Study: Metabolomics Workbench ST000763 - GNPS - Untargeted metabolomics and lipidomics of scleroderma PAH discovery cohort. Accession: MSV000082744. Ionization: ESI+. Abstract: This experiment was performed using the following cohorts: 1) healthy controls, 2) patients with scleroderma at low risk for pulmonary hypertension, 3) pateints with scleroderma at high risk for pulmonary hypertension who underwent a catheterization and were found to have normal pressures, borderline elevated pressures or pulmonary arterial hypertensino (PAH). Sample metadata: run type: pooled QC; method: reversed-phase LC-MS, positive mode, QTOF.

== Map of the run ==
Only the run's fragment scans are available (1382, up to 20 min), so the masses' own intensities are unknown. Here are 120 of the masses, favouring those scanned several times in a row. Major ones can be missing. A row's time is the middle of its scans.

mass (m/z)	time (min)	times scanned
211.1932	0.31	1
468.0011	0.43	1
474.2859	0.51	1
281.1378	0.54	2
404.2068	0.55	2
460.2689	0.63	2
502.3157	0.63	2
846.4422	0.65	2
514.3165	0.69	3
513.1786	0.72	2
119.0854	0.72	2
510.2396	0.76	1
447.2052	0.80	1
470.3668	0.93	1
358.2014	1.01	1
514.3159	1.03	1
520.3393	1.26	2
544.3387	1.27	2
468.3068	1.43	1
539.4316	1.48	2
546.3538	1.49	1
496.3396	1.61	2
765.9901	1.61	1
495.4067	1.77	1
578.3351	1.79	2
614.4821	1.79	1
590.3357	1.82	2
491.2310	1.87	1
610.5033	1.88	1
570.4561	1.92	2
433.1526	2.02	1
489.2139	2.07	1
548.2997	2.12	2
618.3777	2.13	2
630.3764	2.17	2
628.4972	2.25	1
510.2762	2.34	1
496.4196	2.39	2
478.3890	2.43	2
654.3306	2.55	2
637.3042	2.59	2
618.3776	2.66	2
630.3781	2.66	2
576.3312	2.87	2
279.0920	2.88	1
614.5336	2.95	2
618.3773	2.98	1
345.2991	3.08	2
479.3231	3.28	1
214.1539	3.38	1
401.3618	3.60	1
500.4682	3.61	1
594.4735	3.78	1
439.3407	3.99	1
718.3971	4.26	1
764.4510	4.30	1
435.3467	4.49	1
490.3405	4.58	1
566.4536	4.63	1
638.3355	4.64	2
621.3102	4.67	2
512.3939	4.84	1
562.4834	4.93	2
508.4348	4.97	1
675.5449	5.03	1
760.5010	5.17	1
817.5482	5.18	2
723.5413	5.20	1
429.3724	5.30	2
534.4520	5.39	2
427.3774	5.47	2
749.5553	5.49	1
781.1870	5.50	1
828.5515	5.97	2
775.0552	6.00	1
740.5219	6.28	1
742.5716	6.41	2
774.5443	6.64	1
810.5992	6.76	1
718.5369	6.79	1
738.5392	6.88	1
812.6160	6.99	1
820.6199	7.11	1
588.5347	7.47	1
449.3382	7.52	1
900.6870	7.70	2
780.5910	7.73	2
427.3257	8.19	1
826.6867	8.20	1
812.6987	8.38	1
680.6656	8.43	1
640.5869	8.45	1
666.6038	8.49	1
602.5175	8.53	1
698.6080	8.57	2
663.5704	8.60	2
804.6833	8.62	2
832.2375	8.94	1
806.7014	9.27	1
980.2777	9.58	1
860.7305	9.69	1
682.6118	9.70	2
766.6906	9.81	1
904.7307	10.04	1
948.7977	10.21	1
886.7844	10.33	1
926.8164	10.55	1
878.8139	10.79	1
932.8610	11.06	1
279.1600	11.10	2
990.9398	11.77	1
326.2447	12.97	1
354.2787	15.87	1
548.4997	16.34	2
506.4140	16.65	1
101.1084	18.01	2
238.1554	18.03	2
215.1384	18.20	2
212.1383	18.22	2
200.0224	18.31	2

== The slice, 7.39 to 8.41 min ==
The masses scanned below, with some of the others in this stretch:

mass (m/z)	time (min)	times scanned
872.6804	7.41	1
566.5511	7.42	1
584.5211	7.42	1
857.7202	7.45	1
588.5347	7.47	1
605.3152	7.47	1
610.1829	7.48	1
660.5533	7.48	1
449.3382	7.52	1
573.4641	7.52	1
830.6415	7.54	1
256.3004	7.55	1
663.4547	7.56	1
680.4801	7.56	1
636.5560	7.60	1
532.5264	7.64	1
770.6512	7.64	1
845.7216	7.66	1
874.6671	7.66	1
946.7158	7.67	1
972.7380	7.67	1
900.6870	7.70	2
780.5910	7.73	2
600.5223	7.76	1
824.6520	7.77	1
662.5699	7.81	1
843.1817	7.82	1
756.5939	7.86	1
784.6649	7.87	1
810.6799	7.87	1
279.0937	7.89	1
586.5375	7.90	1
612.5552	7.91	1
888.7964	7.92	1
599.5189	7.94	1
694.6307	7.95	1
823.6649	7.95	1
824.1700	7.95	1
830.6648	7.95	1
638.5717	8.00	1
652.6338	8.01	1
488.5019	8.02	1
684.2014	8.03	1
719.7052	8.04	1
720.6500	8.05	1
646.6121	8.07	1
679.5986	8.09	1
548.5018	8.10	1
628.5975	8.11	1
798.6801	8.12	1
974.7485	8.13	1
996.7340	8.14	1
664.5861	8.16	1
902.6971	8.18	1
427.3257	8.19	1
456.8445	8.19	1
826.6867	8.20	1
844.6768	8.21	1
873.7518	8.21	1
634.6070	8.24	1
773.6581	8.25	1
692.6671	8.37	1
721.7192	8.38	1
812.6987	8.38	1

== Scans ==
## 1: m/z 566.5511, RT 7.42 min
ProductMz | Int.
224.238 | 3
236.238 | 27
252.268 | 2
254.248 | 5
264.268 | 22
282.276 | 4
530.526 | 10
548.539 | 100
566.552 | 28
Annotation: Ion C36H72NO3+, likely [M+H]+ of C36H71NO3; structure open.
Fragment ions:
- 236.238: C16H30N+
- 254.248: C16H32NO+
- 264.268: C18H34N+
- 548.539: C36H70NO2+ (loss of H2O)
- 566.552: precursor

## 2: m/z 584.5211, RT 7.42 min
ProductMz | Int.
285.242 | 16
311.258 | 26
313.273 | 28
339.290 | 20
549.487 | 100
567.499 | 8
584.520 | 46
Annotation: Lipid: DG 32:1 (C35H66O5, [M+NH4]+).
Fragment ions:
- 285.242: C17H33O3+
- 311.258: C19H35O3+
- 313.273: C19H37O3+
- 339.290: C21H39O3+
- 549.487: C35H65O4+ (loss of H2O + NH3)
- 567.499: C35H67O5+ (loss of NH3)
- 584.520: precursor

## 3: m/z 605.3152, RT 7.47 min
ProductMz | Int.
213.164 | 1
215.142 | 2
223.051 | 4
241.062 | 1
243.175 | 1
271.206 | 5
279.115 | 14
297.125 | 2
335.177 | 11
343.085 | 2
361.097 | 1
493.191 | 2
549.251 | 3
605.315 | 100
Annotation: Level 3: C33H50O6P2 | [M+H]+ | Bis (2,4-di-tert-butylphenyl) pentaerythritol diphosphite or isomer | c1c(C(C)(C)C)ccc(OP2OCC3(CO2)COP(Oc2ccc(C(C)(C)C)cc2C(C)(C)C)OC3)c1C(C)(C)C.
Fragment ions:
- 213.164: C16H21+
- 215.142: C15H19O+
- 243.175: C17H23O+
- 271.206: C19H27O+
- 279.115: C15H20O3P+
- 605.315: precursor

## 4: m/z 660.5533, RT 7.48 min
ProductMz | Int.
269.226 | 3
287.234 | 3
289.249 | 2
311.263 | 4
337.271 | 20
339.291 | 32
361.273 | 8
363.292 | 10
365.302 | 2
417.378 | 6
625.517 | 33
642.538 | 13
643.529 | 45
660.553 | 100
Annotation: The ion is C41H74NO5+. Class: Glycerolipids.
Fragment ions:
- 269.226: C20H29+
- 339.291: C21H39O3+
- 361.273: C23H37O3+
- 363.292: C26H37N+•
- 625.517: C41H69O4+ (loss of H2O + NH3)
- 643.529: C41H71O5+ (loss of NH3)
- 660.553: precursor

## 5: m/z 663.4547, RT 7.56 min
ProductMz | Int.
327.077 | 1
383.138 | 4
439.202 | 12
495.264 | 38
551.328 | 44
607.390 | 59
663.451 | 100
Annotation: [M+H]+ of Tris(2,4-di-tert-butylphenyl)phosphate (C42H63O4P); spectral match. CC(C)(C)c1ccc(OP(=O)(Oc2ccc(C(C)(C)C)cc2C(C)(C)C)Oc2ccc(C(C)(C)C)cc2C(C)(C)C)c(C(C)(C)C)c1.
Fragment ions:
- 439.202: C26H32O4P+
- 495.264: C30H40O4P+
- 551.328: C34H48O4P+
- 607.390: C38H56O4P+ (loss of C4H8)
- 663.451: precursor

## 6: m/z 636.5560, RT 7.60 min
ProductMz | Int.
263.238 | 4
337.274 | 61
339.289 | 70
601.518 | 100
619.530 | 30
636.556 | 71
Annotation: [M+NH4]+ of DG 18:1_18:2, C39H70O5 (rule-based lipid annotation). Chain lengths come from the fragments; sn-positions and double-bond positions are open.
Fragment ions:
- 337.274: C21H37O3+
- 339.289: C21H39O3+
- 601.518: C39H69O4+ (loss of H2O + NH3)
- 619.530: C39H71O5+ (loss of NH3)
- 636.556: precursor

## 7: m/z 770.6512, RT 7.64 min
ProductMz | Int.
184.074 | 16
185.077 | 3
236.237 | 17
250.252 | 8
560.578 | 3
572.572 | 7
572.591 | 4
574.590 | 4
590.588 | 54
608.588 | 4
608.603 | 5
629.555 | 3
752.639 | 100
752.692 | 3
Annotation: Ion C45H88NO8+, likely [M+H]+ of C45H87NO8; structure open. Class: Sphingolipids.
Fragment ions:
- 236.237: C16H30N+
- 574.590: C39H76NO+
- 590.588: C39H76NO2+
- 752.639: C45H86NO7+ (loss of H2O)

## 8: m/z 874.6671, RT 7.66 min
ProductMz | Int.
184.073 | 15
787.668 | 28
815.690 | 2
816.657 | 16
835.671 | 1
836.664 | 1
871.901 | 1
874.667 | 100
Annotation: Lipid: PC O-44:7 (C52H92NO7P, [M+H]+).
Fragment ions:
- 184.073: C5H15NO4P+
- 874.667: precursor

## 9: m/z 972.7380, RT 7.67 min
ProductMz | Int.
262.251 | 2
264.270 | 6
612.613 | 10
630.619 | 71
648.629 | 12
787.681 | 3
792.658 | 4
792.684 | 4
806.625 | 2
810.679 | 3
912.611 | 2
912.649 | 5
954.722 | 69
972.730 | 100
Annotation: Level 3: C54H101NO13 | [M+H]+ | Hex2Cer 42:2;O2 or isomer. Compound class: dihexosylceramide.
Fragment ions:
- 264.270: C18H34N+
- 630.619: C42H80NO2+
- 648.629: C42H82NO3+
- 792.658: C44H90NO10+
- 810.679: C48H92NO8+
- 954.722: C54H100NO12+ (loss of H2O)
- 972.730: precursor

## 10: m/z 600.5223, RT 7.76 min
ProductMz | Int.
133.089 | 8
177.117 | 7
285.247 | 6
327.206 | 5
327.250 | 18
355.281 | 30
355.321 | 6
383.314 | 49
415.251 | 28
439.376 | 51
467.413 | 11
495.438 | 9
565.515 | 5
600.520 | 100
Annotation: Ion formula probably C35H70NO6+. Class: Glycerolipids. This scan alone may not settle the call.
Fragment ions:
- 285.247: C20H31N+•
- 355.321: C22H43O3+
- 383.314: C23H43O4+
- 439.376: C27H51O4+
- 467.413: C32H53NO+•
- 600.520: precursor

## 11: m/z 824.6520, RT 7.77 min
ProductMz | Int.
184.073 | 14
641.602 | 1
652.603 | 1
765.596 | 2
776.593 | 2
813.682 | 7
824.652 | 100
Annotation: ether phosphatidylcholine; PC O-40:4; C48H90NO7P; [M+H]+.
Fragment ions:
- 184.073: C5H15NO4P+
- 652.603: C44H78NO2+
- 776.593: C46H83NO6P+
- 824.652: precursor

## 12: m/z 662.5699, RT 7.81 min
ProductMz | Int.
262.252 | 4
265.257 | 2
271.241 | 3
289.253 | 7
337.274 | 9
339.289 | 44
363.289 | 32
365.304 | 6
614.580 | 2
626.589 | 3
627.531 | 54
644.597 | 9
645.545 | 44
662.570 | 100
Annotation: Lipid: DG 18:1_20:3 (C41H72O5, [M+NH4]+).
Fragment ions:
- 262.252: C18H32N+
- 271.241: C20H31+
- 289.253: C20H33O+
- 337.274: C21H37O3+
- 339.289: C21H39O3+
- 363.289: C23H39O3+
- 365.304: C23H41O3+
- 645.545: C41H73O5+ (loss of NH3)
- 662.570: precursor

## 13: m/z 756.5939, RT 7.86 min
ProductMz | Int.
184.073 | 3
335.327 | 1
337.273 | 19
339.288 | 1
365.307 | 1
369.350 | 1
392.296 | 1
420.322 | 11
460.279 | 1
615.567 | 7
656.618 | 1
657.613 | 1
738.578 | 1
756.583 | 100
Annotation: The ion is C43H83NO7P+. Class: Glycerophospholipids.
Fragment ions:
- 184.073: C5H15NO4P+
- 337.273: C21H37O3+
- 339.288: C21H39O3+
- 365.307: C23H41O3+
- 369.350: C27H45+
- 420.322: C22H47NO4P+
- 738.578: C43H81NO6P+ (loss of H2O)
- 756.583: precursor

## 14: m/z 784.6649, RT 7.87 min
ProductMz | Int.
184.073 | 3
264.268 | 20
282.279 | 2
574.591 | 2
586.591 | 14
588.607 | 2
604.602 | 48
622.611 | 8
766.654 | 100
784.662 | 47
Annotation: Ion C46H90NO8+, likely [M+H]+ of C46H89NO8; structure open. Class: Sphingolipids.
Fragment ions:
- 264.268: C18H34N+
- 586.591: C40H76NO+
- 604.602: C40H78NO2+
- 622.611: C40H80NO3+
- 766.654: C46H88NO7+ (loss of H2O)
- 784.662: precursor

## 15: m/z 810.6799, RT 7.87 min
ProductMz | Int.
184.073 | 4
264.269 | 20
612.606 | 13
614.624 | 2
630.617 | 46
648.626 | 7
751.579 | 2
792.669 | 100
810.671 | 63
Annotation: [M+H]+ of C48H91NO8. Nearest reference: HexCer 18:1;O2/24:1; the fit is partial. Double-bond positions are not determined.
Fragment ions:
- 264.269: C18H34N+
- 612.606: C42H78NO+
- 614.624: C42H80NO+
- 630.617: C42H80NO2+
- 792.669: C48H90NO7+ (loss of H2O)

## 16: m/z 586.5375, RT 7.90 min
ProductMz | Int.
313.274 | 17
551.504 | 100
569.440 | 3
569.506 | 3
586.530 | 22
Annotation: Ion C35H72NO5+, likely [M+NH4]+ of C35H68O5; structure open. Class: Glycerolipids.
Fragment ions:
- 313.274: C19H37O3+
- 551.504: C35H67O4+ (loss of H2O + NH3)

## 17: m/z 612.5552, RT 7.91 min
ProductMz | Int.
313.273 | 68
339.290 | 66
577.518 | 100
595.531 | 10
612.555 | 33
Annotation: The fragments point to diacylglycerol: DG 16:0_18:1, C37H70O5, [M+NH4]+.
Fragment ions:
- 313.273: C19H37O3+
- 339.290: C21H39O3+
- 577.518: C37H69O4+ (loss of H2O + NH3)
- 595.531: C37H71O5+ (loss of NH3)
- 612.555: precursor

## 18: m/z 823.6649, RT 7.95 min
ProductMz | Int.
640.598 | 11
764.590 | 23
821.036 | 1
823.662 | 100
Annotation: Ion C46H93N2NaO6P+, likely [M+Na]+ of C46H93N2O6P; structure open. Class: Sphingolipids.
Fragment ions:
- 764.590: C43H84NNaO6P+ (loss of C3H9N)
- 823.662: precursor

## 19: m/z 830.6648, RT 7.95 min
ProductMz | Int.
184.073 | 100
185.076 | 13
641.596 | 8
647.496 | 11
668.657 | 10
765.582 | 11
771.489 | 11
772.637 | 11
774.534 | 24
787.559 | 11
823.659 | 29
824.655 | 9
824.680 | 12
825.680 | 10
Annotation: PC 39:1, C47H92NO8P, [M+H]+; phosphatidylcholine by its class-specific fragments.
Fragment ions:
- 184.073: C5H15NO4P+
- 668.657: C42H86NO4+

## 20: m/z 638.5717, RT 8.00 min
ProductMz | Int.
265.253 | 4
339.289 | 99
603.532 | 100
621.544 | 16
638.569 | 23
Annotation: diacylglycerol; DG 18:1_18:1; C39H72O5; [M+NH4]+.
Fragment ions:
- 265.253: C18H33O+
- 339.289: C21H39O3+
- 603.532: C39H71O4+ (loss of H2O + NH3)
- 621.544: C39H73O5+ (loss of NH3)
- 638.569: precursor

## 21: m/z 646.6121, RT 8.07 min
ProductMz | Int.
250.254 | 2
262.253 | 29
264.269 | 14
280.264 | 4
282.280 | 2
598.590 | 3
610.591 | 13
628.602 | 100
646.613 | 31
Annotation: The ion is C42H80NO3+. Class: Sphingolipids.
Fragment ions:
- 262.253: C18H32N+
- 264.269: C18H34N+
- 280.264: C18H34NO+
- 610.591: C42H76NO+ (loss of 2 H2O)
- 628.602: C42H78NO2+ (loss of H2O)
- 646.613: precursor

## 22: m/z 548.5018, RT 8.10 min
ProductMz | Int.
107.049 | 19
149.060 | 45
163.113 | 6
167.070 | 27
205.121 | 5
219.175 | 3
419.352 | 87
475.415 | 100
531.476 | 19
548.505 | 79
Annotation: The ion is C35H66NO3+. Class: Fatty Acyls.
Fragment ions:
- 107.049: C7H7O+
- 149.060: C9H9O2+
- 163.113: C11H15O+
- 167.070: C9H11O3+
- 205.121: C13H17O2+
- 419.352: C27H47O3+
- 475.415: C31H55O3+ (loss of C4H11N)
- 531.476: C35H63O3+ (loss of NH3)
- 548.505: precursor

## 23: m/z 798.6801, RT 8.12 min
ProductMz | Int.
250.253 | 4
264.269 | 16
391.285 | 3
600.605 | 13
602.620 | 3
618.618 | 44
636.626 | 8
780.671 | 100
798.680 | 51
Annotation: Ion C47H92NO8+, likely [M+H]+ of C47H91NO8; structure open. Class: Sphingolipids.
Fragment ions:
- 250.253: C17H32N+
- 264.269: C18H34N+
- 618.618: C41H80NO2+
- 636.626: C41H82NO3+
- 780.671: C47H90NO7+ (loss of H2O)
- 798.680: precursor

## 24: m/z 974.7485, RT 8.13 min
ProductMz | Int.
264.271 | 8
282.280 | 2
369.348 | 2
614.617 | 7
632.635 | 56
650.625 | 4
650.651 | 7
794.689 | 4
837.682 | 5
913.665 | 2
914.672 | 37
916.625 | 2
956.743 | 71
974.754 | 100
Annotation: Ion C54H104NO13+, likely [M+H]+ of C54H103NO13; structure open. Class: Sphingolipids.
Fragment ions:
- 632.635: C42H82NO2+
- 794.689: C48H92NO7+
- 837.682: C50H93O9+
- 914.672: C51H94O13+•
- 956.743: C54H102NO12+ (loss of H2O)
- 974.754: precursor

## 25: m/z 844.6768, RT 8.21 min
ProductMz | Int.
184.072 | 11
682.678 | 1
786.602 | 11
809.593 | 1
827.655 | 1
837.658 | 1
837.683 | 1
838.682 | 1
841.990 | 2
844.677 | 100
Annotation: Ion C48H95NO8P+, likely [M+H]+ of C48H94NO8P; structure open. Class: Glycerophospholipids. This scan alone may not settle the call.
Fragment ions:
- 786.602: C44H85NO8P+ (loss of C4H10)
- 827.655: C48H92O8P+ (loss of NH3)
- 844.677: precursor

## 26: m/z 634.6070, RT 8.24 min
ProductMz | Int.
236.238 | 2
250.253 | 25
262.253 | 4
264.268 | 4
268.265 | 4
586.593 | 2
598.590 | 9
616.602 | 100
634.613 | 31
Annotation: Ion C41H80NO3+, likely [M+H]+ of C41H79NO3; structure open. Class: Sphingolipids.
Fragment ions:
- 250.253: C17H32N+
- 598.590: C41H76NO+ (loss of 2 H2O)
- 616.602: C41H78NO2+ (loss of H2O)
- 634.613: precursor

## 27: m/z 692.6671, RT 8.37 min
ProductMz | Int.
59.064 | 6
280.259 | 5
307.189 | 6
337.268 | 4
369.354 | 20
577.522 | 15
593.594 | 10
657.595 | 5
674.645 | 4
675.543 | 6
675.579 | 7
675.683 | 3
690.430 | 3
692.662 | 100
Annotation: No formula scored well. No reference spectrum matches.

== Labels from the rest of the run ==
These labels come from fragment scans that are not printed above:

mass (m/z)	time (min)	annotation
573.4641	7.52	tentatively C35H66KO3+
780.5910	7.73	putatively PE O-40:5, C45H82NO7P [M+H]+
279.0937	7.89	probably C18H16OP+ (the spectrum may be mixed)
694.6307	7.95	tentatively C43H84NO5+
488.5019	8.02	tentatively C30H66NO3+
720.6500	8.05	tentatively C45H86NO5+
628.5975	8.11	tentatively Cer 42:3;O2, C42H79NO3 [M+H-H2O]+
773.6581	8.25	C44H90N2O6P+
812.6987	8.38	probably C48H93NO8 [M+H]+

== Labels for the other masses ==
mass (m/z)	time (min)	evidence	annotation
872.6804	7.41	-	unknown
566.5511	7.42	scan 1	probably C36H71NO3 [M+H]+
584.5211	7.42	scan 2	DG 32:1, C35H66O5 [M+NH4]+
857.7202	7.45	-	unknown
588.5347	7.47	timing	probably [M+Na]+ of the molecule that gives 566.5511 (C36H71NO3)
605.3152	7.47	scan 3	tentatively Bis (2,4-di-tert-butylphenyl) pentaerythritol diphosphite or an isomer, C33H50O6P2 [M+H]+, usually a lab contaminant
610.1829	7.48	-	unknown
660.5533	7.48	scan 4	C41H74NO5+
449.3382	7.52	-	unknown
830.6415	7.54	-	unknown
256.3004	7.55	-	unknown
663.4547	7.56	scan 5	putatively Tris(2,4-di-tert-butylphenyl)phosphate, C42H63O4P [M+H]+, usually a lab contaminant
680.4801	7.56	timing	probably [M+NH4]+ of the molecule that gives 663.4547 (putatively Tris(2,4-di-tert-butylphenyl)phosphate), usually a lab contaminant
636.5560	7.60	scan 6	DG 18:1_18:2, C39H70O5 [M+NH4]+
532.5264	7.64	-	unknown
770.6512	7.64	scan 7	probably C45H87NO8 [M+H]+
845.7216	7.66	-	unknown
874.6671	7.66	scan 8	PC O-44:7, C52H92NO7P [M+H]+
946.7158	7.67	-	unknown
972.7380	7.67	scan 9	tentatively Hex2Cer 42:2;O2 or an isomer, C54H101NO13 [M+H]+
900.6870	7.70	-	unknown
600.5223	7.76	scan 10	tentatively C35H70NO6+
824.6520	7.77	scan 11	PC O-40:4, C48H90NO7P [M+H]+
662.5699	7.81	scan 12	DG 18:1_20:3, C41H72O5 [M+NH4]+
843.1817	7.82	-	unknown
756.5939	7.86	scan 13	C43H83NO7P+
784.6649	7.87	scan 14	probably C46H89NO8 [M+H]+
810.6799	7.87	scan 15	tentatively HexCer 18:1;O2/24:1 or an isomer, C48H91NO8 [M+H]+
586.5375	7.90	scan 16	probably C35H68O5 [M+NH4]+
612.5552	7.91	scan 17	DG 16:0_18:1, C37H70O5 [M+NH4]+
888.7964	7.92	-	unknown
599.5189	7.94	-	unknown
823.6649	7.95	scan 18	probably C46H93N2O6P [M+Na]+
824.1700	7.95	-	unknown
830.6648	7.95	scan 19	PC 39:1, C47H92NO8P [M+H]+
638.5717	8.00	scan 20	DG 18:1_18:1, C39H72O5 [M+NH4]+
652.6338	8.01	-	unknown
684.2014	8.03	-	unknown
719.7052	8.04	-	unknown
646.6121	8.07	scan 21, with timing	probably [M+H]+ of the molecule that gives 628.5975 (tentatively Cer 42:3;O2)
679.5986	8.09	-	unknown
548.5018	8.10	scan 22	C35H66NO3+
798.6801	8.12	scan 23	probably C47H91NO8 [M+H]+
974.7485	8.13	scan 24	probably C54H103NO13 [M+H]+
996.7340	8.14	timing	probably [M+Na]+ of the molecule that gives 974.7485 (C54H103NO13)
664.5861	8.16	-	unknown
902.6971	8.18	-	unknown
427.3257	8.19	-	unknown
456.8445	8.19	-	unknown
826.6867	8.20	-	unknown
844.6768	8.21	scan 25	probably C48H94NO8P [M+H]+
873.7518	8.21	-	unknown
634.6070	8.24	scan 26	probably C41H79NO3 [M+H]+
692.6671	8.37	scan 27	unknown
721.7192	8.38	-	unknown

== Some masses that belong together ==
- At 7.42 min, 2 masses probably come from one molecule, C36H71NO3: 566.5511 [M+H]+ and 588.5347 [M+Na]+.
- At 7.56 min, 2 masses probably come from one molecule, putatively Tris(2,4-di-tert-butylphenyl)phosphate (C42H63O4P), usually a lab contaminant: 663.4547 [M+H]+ and 680.4801 [M+NH4]+.
- At 8.11 min, 2 masses probably come from one molecule, tentatively Cer 42:3;O2 (C42H79NO3): 628.5975 [M+H-H2O]+ and 646.6121 [M+H]+.
- At 8.13 min, 2 masses probably come from one molecule, C54H103NO13: 974.7485 [M+H]+ and 996.7340 [M+Na]+.